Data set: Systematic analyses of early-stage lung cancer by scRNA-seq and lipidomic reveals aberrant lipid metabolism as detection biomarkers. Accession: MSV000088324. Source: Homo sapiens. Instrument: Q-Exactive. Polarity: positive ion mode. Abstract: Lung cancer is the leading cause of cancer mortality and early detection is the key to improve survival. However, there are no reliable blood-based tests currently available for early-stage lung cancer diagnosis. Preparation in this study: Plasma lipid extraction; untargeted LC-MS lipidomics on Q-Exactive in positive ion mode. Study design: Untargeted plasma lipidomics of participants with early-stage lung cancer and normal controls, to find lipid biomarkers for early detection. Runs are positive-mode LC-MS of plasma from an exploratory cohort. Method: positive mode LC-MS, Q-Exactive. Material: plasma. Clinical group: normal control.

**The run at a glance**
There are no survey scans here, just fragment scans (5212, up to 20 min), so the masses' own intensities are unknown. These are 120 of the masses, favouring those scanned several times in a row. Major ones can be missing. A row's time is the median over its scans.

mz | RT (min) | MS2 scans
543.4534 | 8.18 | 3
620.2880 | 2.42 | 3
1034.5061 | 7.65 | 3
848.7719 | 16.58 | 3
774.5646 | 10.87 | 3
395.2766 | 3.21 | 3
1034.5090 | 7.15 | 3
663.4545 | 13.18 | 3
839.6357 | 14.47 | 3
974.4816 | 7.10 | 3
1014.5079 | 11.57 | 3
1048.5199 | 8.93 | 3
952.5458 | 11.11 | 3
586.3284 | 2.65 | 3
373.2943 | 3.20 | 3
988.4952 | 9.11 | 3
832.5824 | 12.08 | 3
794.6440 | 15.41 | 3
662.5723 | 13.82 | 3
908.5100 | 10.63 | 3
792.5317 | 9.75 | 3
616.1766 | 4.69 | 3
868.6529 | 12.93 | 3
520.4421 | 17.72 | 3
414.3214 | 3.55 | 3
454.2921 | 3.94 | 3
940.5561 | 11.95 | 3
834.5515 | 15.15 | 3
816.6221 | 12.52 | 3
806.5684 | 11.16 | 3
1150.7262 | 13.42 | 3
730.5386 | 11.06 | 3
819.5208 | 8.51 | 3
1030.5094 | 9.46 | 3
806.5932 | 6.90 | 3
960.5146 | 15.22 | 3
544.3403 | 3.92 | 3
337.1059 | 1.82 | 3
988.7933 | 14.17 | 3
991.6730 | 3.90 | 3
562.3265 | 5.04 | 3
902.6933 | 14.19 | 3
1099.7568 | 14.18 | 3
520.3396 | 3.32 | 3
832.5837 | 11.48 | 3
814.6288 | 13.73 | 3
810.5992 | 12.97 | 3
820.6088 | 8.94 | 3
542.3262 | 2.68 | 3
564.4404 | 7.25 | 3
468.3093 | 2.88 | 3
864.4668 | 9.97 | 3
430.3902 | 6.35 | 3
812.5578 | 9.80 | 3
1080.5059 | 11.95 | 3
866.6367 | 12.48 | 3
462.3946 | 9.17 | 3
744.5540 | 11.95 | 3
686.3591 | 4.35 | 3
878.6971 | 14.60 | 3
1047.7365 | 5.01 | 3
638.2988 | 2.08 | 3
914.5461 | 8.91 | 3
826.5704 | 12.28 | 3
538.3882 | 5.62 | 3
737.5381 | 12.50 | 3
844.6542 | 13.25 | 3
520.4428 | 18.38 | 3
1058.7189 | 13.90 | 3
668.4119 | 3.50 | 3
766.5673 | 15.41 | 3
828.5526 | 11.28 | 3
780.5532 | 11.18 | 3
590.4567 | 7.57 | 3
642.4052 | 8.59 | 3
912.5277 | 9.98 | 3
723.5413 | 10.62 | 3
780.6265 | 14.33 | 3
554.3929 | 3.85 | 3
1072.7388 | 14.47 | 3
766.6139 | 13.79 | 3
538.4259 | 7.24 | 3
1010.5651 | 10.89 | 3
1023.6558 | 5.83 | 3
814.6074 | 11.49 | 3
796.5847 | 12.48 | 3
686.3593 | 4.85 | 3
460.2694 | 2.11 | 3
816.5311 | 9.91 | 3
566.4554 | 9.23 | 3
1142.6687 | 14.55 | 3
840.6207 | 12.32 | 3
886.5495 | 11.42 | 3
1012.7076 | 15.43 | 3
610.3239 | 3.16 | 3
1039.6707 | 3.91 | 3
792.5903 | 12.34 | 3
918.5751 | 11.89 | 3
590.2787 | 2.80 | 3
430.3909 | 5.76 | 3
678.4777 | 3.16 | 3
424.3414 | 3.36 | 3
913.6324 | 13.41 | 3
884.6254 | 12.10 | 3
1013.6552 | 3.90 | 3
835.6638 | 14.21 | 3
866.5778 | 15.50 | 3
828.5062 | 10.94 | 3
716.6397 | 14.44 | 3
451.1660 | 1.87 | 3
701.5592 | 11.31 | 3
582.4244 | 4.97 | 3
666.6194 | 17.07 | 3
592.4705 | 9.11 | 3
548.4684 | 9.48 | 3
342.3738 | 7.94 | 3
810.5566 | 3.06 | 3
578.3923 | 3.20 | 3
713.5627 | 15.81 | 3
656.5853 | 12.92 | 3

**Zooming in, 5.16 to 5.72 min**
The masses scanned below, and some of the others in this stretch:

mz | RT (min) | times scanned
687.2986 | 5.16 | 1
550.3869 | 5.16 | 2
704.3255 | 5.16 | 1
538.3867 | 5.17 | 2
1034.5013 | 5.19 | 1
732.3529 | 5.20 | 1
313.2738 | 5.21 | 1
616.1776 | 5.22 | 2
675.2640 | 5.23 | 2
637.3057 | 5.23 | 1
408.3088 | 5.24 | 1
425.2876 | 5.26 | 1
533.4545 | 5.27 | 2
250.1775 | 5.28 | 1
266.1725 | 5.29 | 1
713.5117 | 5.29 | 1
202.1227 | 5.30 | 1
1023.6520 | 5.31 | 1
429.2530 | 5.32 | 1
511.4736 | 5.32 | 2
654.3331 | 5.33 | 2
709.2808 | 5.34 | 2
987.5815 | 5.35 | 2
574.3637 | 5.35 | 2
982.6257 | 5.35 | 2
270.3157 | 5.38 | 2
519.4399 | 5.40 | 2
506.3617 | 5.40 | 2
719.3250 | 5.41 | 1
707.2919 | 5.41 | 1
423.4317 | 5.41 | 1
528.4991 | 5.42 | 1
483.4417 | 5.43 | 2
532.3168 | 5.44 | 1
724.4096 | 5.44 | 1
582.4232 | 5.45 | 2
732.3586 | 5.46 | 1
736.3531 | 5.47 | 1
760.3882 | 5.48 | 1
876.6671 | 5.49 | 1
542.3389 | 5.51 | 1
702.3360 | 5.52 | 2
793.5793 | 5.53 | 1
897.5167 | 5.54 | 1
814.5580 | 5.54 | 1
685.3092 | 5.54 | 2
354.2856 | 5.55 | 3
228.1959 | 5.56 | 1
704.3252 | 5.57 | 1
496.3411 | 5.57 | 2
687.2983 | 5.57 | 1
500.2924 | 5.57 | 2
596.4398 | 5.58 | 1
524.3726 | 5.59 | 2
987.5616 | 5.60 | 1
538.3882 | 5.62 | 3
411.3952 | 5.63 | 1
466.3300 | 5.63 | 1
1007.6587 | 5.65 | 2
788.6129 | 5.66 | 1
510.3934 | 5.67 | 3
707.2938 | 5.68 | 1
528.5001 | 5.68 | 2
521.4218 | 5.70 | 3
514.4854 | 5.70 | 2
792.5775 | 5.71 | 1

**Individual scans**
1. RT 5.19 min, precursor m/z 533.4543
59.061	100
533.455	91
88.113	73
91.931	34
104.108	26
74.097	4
Tentative composition C32H62NaO4+. This ion alone may not settle the call. Much of the strong signal is not assigned to this ion.

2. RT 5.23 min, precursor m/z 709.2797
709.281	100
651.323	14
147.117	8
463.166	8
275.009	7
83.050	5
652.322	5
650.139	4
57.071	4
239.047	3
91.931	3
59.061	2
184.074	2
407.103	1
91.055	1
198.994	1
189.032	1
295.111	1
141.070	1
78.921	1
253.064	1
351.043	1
Fragments with one fitting formula: 147.117 C11H15+, 141.070 C11H9+, 91.055 C7H7+, 59.061 C2H7N2+, 57.071 C4H9+.

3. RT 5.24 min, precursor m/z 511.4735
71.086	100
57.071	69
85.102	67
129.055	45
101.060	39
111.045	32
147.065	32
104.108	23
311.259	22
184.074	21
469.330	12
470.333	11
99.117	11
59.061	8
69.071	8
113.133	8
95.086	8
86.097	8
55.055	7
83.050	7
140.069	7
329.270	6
Composition C32H63O4+; not identified further. (p = 0.99). Class: Fatty Acyls.
Peak formulas, by exact mass: m/z 329.270 C19H37O4+ loss of C13H26 | m/z 311.259 C19H35O3+ | m/z 147.065 C6H11O4+ | m/z 129.055 C6H9O3+ | m/z 113.133 C8H17+ | m/z 111.045 C6H7O2+ | m/z 101.060 C5H9O2+ | m/z 99.117 C7H15+ | m/z 95.086 C7H11+ | m/z 85.102 C6H13+ | m/z 83.050 C5H7O+ | m/z 71.086 C5H11+ | m/z 69.071 C5H9+ | m/z 57.071 C4H9+ | m/z 55.055 C4H7+

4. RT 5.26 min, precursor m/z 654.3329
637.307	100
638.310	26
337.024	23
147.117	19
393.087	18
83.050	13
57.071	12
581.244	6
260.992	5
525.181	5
[M+NH4]+ of C33H50O8P2; best candidate, uncertain: CC(C)(C)c1ccc(OP2(=O)OCC3(CO2)COP(=O)(Oc2ccc(C(C)(C)C)cc2C(C)(C)C)OC3)c(C(C)(C)C)c1. (p = 0.63).
Peak formulas, by exact mass: m/z 637.307 C33H51O8P2+ loss of NH3 | m/z 581.244 C29H43O8P2+ loss of C4H11N | m/z 525.181 C25H35O8P2+ loss of C8H19N | m/z 393.087 C15H23O8P2+ | m/z 147.117 C11H15+ | m/z 83.050 C5H7O+ | m/z 57.071 C4H9+
Possible structures for C33H50O8P2 [M+NH4]+ (probability): CC(C)(C)c1ccc(OP2(=O)OCC3(CO2)COP(=O)(Oc2ccc(C(C)(C)C)cc2C(C)(C)C)OC3)c(C(C)(C)C)c1, p=0.63 | none of these, p=0.37

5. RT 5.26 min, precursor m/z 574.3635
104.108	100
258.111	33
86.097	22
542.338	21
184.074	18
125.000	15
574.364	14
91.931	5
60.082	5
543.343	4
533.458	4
Tentative composition C28H58KNO6P+. (p = 0.68).
Peak formulas, by exact mass: m/z 574.364 C28H58KNO6P+ precursor | m/z 542.338 C27H54KNO5P+ loss of CH4O | m/z 104.108 C5H14NO+ | m/z 86.097 C5H12N+ | m/z 60.082 C3H10N+

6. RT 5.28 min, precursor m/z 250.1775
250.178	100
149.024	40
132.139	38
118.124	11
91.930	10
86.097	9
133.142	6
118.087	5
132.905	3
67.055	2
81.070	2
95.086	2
Composition C13H25NNaO2+; not identified further. This ion alone may not settle the call. (p = 0.93).
Peak formulas, by exact mass: m/z 250.178 C13H25NNaO2+ precursor | m/z 132.139 C7H18NO+ loss of C6H7NaO | m/z 118.124 C6H16NO+ loss of C7H9NaO | m/z 118.087 C5H12NO2+ loss of C8H13Na | m/z 95.086 C7H11+ loss of C6H14NNaO2 | m/z 86.097 C5H12N+ loss of C8H13NaO2 | m/z 81.070 C6H9+ loss of C7H16NNaO2 | m/z 67.055 C5H7+ loss of C8H18NNaO2

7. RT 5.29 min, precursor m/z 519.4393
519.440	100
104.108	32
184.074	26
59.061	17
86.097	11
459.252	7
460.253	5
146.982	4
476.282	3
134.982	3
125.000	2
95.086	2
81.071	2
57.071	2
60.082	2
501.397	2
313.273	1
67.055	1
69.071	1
Fragments with one fitting formula: 104.108 C5H14NO+, 95.086 C7H11+, 86.097 C5H12N+, 81.071 C6H9+, 59.061 C2H7N2+, 57.071 C4H9+.

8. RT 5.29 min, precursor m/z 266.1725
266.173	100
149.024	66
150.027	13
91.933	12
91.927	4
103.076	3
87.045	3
Composition C13H25NNaO3+; not identified further. This ion alone may not settle the call.

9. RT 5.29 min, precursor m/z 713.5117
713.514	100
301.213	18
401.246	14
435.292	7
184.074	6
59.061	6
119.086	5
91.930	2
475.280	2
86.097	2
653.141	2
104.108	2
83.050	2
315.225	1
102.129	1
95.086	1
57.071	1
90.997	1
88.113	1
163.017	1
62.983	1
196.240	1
Fragments with one fitting formula: 119.086 C9H11+, 104.108 C5H14NO+, 102.129 C6H16N+, 95.086 C7H11+, 88.113 C5H14N+, 86.097 C5H12N+, 59.061 C2H7N2+, 57.071 C4H9+.

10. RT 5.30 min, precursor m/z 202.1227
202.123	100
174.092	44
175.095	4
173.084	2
[M+H]+ of C13H15NO; best candidate, uncertain: 6-ethoxy-2,4-dimethylquinoline, CCOc1ccc2nc(C)cc(C)c2c1. (p = 0.67).
Peak formulas, by exact mass: m/z 202.123 C13H16NO+ precursor | m/z 174.092 C11H12NO+ loss of C2H4
Possible structures for C13H15NO [M+H]+ (probability): 6-ethoxy-2,4-dimethylquinoline, CCOc1ccc2nc(C)cc(C)c2c1, p=0.67 | none of these, p=0.33

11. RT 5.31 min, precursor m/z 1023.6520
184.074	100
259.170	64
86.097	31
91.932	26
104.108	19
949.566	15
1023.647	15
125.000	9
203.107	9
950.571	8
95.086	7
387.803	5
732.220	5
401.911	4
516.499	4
Fragments with one fitting formula: 104.108 C5H14NO+, 95.086 C7H11+, 86.097 C5H12N+.

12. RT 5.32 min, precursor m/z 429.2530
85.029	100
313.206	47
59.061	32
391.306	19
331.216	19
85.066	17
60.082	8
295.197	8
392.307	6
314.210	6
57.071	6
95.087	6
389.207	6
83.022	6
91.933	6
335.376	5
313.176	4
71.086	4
Fragments with one fitting formula: 95.087 C7H11+, 85.029 C4H5O2+, 60.082 C3H10N+, 59.061 C2H7N2+, 57.071 C4H9+.

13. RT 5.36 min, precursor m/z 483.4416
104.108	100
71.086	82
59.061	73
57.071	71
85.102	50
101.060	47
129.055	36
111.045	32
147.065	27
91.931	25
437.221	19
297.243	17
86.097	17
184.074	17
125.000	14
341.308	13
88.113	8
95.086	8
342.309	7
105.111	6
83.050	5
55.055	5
Fragments with one fitting formula: 104.108 C5H14NO+, 95.086 C7H11+, 88.113 C5H14N+, 86.097 C5H12N+, 85.102 C6H13+, 71.086 C5H11+, 59.061 C2H7N2+, 57.071 C4H9+.

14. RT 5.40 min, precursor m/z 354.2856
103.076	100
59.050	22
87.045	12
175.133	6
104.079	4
Likely formula C17H36O6 ([M+NH4]+, ion C17H40NO6+). (p = 0.95). Class: Organooxygen compounds.
Peak formulas, by exact mass: m/z 175.133 C9H19O3+ | m/z 103.076 C5H11O2+ | m/z 87.045 C4H7O2+ | m/z 59.050 C3H7O+
Possible structures for C17H36O6 [M+NH4]+ (probability): CCCCOCCOCCOCOCCOCCOCCCC, p=0.42 | none of these, p=0.58

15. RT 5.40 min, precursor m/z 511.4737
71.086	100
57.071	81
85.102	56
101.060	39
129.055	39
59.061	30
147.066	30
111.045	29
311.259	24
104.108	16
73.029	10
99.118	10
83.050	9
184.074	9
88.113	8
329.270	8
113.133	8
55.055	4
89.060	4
Composition C32H63O4+; not identified further. (p = 0.99). Class: Fatty Acyls.
Peak formulas, by exact mass: m/z 329.270 C19H37O4+ loss of C13H26 | m/z 311.259 C19H35O3+ | m/z 147.066 C6H11O4+ | m/z 129.055 C6H9O3+ | m/z 113.133 C8H17+ | m/z 111.045 C6H7O2+ | m/z 101.060 C5H9O2+ | m/z 99.118 C7H15+ | m/z 85.102 C6H13+ | m/z 83.050 C5H7O+ | m/z 73.029 C3H5O2+ | m/z 71.086 C5H11+ | m/z 57.071 C4H9+ | m/z 55.055 C4H7+

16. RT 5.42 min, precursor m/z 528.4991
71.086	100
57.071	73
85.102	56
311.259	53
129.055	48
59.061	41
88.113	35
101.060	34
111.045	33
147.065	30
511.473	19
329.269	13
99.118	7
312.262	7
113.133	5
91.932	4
Composition C32H66NO4+; not identified further. (p = 1.00).
Peak formulas, by exact mass: m/z 511.473 C32H63O4+ loss of NH3 | m/z 329.269 C19H37O4+ loss of C13H29N | m/z 147.065 C6H11O4+ | m/z 129.055 C6H9O3+ | m/z 113.133 C8H17+ | m/z 111.045 C6H7O2+ | m/z 101.060 C5H9O2+ | m/z 99.118 C7H15+ | m/z 85.102 C6H13+ | m/z 71.086 C5H11+ | m/z 57.071 C4H9+

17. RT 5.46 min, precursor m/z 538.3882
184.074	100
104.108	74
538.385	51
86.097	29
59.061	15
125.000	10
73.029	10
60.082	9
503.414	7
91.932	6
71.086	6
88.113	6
Lipid: LPC 19:0 (C27H56NO7P, [M+H]+). The spectrum gives chain length, not branching or attachment site.
Peak formulas, by exact mass: m/z 538.385 C27H57NO7P+ precursor | m/z 125.000 C2H6O4P+ | m/z 104.108 C5H14NO+ | m/z 88.113 C5H14N+ | m/z 86.097 C5H12N+ | m/z 73.029 C3H5O2+ | m/z 71.086 C5H11+ | m/z 60.082 C3H10N+

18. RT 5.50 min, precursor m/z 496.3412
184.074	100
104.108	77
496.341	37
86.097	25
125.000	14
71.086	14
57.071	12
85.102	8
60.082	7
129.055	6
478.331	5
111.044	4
LPC 16:0, C24H50NO7P, [M+H]+; lysophosphatidylcholine by its class-specific fragments.
Peak formulas, by exact mass: m/z 496.341 C24H51NO7P+ precursor | m/z 478.331 C24H49NO6P+ loss of H2O | m/z 129.055 C6H9O3+ | m/z 125.000 C2H6O4P+ | m/z 111.044 C6H7O2+ | m/z 104.108 C5H14NO+ | m/z 86.097 C5H12N+ | m/z 85.102 C6H13+ | m/z 71.086 C5H11+ | m/z 60.082 C3H10N+ | m/z 57.071 C4H9+

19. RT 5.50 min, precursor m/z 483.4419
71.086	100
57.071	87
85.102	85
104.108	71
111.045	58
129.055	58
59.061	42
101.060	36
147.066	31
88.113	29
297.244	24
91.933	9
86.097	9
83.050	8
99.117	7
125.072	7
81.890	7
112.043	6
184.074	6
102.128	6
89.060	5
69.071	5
Likely formula C30H58O4 ([M+H]+, ion C30H59O4+). (p = 0.96). Class: Fatty Acyls.
Peak formulas, by exact mass: m/z 297.244 C18H33O3+ loss of C12H26O | m/z 147.066 C6H11O4+ | m/z 129.055 C6H9O3+ | m/z 111.045 C6H7O2+ | m/z 101.060 C5H9O2+ | m/z 99.117 C7H15+ | m/z 85.102 C6H13+ | m/z 83.050 C5H7O+ | m/z 71.086 C5H11+ | m/z 69.071 C5H9+ | m/z 57.071 C4H9+
Possible structures for C30H58O4 [M+H]+ (probability): bis(10-methylundecyl) hexanedioate, CC(C)CCCCCCCCCOC(=O)CCCCC(=O)OCCCCCCCCCC(C)C, p=0.24 | didodecyl hexanedioate, CCCCCCCCCCCCOC(=O)CCCCC(=O)OCCCCCCCCCCCC, p=0.09 | bis(2-ethyldecyl) hexanedioate, CCCCCCCCC(CC)COC(=O)CCCCC(=O)OCC(CC)CCCCCCCC, p=0.05 | bis(2-butyloctyl) hexanedioate, CCCCCCC(CCCC)COC(=O)CCCCC(=O)OCC(CCCC)CCCCCC, p=0.04 | none of these, p=0.58

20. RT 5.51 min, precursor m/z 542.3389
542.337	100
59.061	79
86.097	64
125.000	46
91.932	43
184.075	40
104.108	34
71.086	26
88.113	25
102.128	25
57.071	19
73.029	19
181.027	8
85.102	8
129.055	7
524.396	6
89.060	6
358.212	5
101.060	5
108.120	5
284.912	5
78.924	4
Fragments with one fitting formula: 104.108 C5H14NO+, 102.128 C6H16N+, 89.060 C4H9O2+, 88.113 C5H14N+, 86.097 C5H12N+, 85.102 C6H13+, 73.029 C3H5O2+, 71.086 C5H11+, 59.061 C2H7N2+, 57.071 C4H9+.

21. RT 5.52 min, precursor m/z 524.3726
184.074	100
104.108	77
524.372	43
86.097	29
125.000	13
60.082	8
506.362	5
Level 3: LPC 18:0 | C26H54NO7P | [M+H]+. Branching and the place of the chain on the backbone are not determined.
Peak formulas, by exact mass: m/z 524.372 C26H55NO7P+ precursor | m/z 506.362 C26H53NO6P+ loss of H2O | m/z 125.000 C2H6O4P+ | m/z 104.108 C5H14NO+ | m/z 86.097 C5H12N+ | m/z 60.082 C3H10N+

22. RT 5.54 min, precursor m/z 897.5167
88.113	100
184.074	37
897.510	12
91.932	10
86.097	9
Fragments with one fitting formula: 88.113 C5H14N+, 86.097 C5H12N+.

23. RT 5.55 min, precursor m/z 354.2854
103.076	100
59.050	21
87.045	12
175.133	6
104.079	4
Likely formula C17H36O6 ([M+NH4]+, ion C17H40NO6+). (p = 0.95). Class: Organooxygen compounds.
Peak formulas, by exact mass: m/z 175.133 C9H19O3+ | m/z 103.076 C5H11O2+ | m/z 87.045 C4H7O2+ | m/z 59.050 C3H7O+
Possible structures for C17H36O6 [M+NH4]+ (probability): CCCCOCCOCCOCOCCOCCOCCCC, p=0.42 | none of these, p=0.58

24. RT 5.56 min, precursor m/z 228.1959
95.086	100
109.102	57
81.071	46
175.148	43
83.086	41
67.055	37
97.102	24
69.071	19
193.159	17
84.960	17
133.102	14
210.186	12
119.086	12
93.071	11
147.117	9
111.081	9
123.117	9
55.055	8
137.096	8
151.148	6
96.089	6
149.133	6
Composition C13H26NO2+; not identified further. (p = 1.00). Class: Fatty Acyls.
Peak formulas, by exact mass: m/z 210.186 C13H24NO+ loss of H2O | m/z 193.159 C13H21O+ loss of H2O + NH3 | m/z 175.148 C13H19+ loss of 2 H2O + NH3 | m/z 151.148 C11H19+ loss of C2H7NO2 | m/z 149.133 C11H17+ | m/z 147.117 C11H15+ | m/z 133.102 C10H13+ | m/z 123.117 C9H15+ loss of C4H11NO2 | m/z 119.086 C9H11+ | m/z 111.081 C7H11O+ loss of C6H15NO | m/z 109.102 C8H13+ loss of C5H13NO2 | m/z 97.102 C7H13+ loss of C6H13NO2 | m/z 95.086 C7H11+ loss of C6H15NO2 | m/z 93.071 C7H9+ | m/z 83.086 C6H11+ loss of C7H15NO2 | m/z 81.071 C6H9+ loss of C7H17NO2 | m/z 69.071 C5H9+ loss of C8H17NO2 | m/z 67.055 C5H7+ loss of C8H19NO2 | m/z 55.055 C4H7+ loss of C9H19NO2

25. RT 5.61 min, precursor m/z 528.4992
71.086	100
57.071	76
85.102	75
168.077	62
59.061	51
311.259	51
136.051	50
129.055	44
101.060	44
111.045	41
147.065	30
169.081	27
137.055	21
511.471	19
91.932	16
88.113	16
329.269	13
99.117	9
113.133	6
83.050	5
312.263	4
Likely formula C32H62O4 ([M+NH4]+, ion C32H66NO4+). (p = 0.99). Class: Fatty Acyls.
Peak formulas, by exact mass: m/z 511.471 C32H63O4+ loss of NH3 | m/z 329.269 C19H37O4+ loss of C13H29N | m/z 147.065 C6H11O4+ | m/z 129.055 C6H9O3+ | m/z 113.133 C8H17+ | m/z 111.045 C6H7O2+ | m/z 101.060 C5H9O2+ | m/z 99.117 C7H15+ | m/z 85.102 C6H13+ | m/z 83.050 C5H7O+ | m/z 71.086 C5H11+ | m/z 57.071 C4H9+

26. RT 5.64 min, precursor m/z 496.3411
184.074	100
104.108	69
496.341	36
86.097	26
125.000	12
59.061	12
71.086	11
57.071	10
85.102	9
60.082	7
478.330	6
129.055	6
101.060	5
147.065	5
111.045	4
LPC 16:0, C24H50NO7P, [M+H]+; lysophosphatidylcholine by its class-specific fragments.
Peak formulas, by exact mass: m/z 496.341 C24H51NO7P+ precursor | m/z 478.330 C24H49NO6P+ loss of H2O | m/z 147.065 C6H11O4+ | m/z 129.055 C6H9O3+ | m/z 125.000 C2H6O4P+ | m/z 111.045 C6H7O2+ | m/z 104.108 C5H14NO+ | m/z 101.060 C5H9O2+ | m/z 86.097 C5H12N+ | m/z 85.102 C6H13+ | m/z 71.086 C5H11+ | m/z 60.082 C3H10N+ | m/z 57.071 C4H9+

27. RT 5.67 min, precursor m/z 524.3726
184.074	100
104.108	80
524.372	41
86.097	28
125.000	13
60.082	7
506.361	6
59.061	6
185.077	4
Lipid: LPC 18:0 (C26H54NO7P, [M+H]+).
Peak formulas, by exact mass: m/z 524.372 C26H55NO7P+ precursor | m/z 506.361 C26H53NO6P+ loss of H2O | m/z 125.000 C2H6O4P+ | m/z 104.108 C5H14NO+ | m/z 86.097 C5H12N+ | m/z 60.082 C3H10N+

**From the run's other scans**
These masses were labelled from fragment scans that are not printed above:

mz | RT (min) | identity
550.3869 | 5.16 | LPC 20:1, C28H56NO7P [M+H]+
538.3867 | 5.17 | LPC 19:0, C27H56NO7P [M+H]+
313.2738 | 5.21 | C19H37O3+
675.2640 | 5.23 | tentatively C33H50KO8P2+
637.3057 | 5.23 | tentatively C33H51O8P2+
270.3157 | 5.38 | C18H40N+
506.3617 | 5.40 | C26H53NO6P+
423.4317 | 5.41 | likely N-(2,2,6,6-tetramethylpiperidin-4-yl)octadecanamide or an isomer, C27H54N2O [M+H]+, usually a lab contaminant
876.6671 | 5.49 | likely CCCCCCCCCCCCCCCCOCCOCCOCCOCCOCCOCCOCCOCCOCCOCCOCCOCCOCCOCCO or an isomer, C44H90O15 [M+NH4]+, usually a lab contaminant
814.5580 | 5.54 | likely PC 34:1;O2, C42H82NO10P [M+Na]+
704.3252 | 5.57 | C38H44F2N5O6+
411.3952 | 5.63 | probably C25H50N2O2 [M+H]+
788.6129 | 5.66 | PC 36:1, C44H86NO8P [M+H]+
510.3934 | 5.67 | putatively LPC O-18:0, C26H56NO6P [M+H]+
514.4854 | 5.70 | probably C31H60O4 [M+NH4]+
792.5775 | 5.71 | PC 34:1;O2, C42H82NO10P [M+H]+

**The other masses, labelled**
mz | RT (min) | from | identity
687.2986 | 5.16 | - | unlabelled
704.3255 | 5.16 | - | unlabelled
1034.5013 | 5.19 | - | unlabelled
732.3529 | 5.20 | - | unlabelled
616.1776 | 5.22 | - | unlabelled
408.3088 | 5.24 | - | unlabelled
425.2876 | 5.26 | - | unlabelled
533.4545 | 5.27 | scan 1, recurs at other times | tentatively C32H62NaO4+ (the spectrum may be mixed) (perhaps background, or a peak's tail)
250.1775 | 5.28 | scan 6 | probably C13H25NNaO2+
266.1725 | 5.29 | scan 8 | probably C13H25NNaO3+
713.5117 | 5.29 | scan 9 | unlabelled
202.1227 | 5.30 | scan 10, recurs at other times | tentatively 6-ethoxy-2,4-dimethylquinoline, C13H15NO [M+H]+ (perhaps background, or a peak's tail)
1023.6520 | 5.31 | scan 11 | unlabelled
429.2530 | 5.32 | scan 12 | unlabelled
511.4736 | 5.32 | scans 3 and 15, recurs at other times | C32H63O4+ (perhaps background, or a peak's tail)
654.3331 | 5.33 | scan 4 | tentatively CC(C)(C)c1ccc(OP2(=O)OCC3(CO2)COP(=O)(Oc2ccc(C(C)(C)C)cc2C(C)(C)C)OC3)c(C(C)(C)C)c1, C33H50O8P2 [M+NH4]+, usually a lab contaminant
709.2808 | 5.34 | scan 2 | unlabelled
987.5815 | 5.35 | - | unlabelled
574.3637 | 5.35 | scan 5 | tentatively C28H58KNO6P+
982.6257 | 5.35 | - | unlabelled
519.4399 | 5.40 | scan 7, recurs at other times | unlabelled (perhaps background, or a peak's tail)
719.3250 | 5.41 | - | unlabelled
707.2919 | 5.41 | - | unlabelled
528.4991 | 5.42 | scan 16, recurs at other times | C32H66NO4+ (perhaps background, or a peak's tail)
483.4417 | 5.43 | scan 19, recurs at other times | probably C30H58O4 [M+H]+ (perhaps background, or a peak's tail)
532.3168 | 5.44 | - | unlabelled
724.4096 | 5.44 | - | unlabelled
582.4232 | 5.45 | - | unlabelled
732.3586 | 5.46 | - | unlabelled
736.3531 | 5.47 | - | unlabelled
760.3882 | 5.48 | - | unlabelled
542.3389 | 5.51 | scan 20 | unlabelled
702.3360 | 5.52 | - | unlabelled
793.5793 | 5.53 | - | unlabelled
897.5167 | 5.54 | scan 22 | unlabelled
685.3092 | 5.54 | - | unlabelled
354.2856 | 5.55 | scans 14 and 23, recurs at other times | probably C17H36O6 [M+NH4]+ (perhaps background, or a peak's tail)
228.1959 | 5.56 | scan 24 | C13H26NO2+
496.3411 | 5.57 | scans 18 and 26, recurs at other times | LPC 16:0, C24H50NO7P [M+H]+ (perhaps background, or a peak's tail)
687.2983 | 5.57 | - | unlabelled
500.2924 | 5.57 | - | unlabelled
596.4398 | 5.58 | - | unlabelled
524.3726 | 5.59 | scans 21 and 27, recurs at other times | LPC 18:0, C26H54NO7P [M+H]+ (perhaps background, or a peak's tail)
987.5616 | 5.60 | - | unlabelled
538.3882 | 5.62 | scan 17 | LPC 19:0, C27H56NO7P [M+H]+
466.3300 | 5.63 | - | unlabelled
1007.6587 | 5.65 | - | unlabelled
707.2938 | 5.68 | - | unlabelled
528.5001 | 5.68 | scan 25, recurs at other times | probably C32H62O4 [M+NH4]+ (perhaps background, or a peak's tail)
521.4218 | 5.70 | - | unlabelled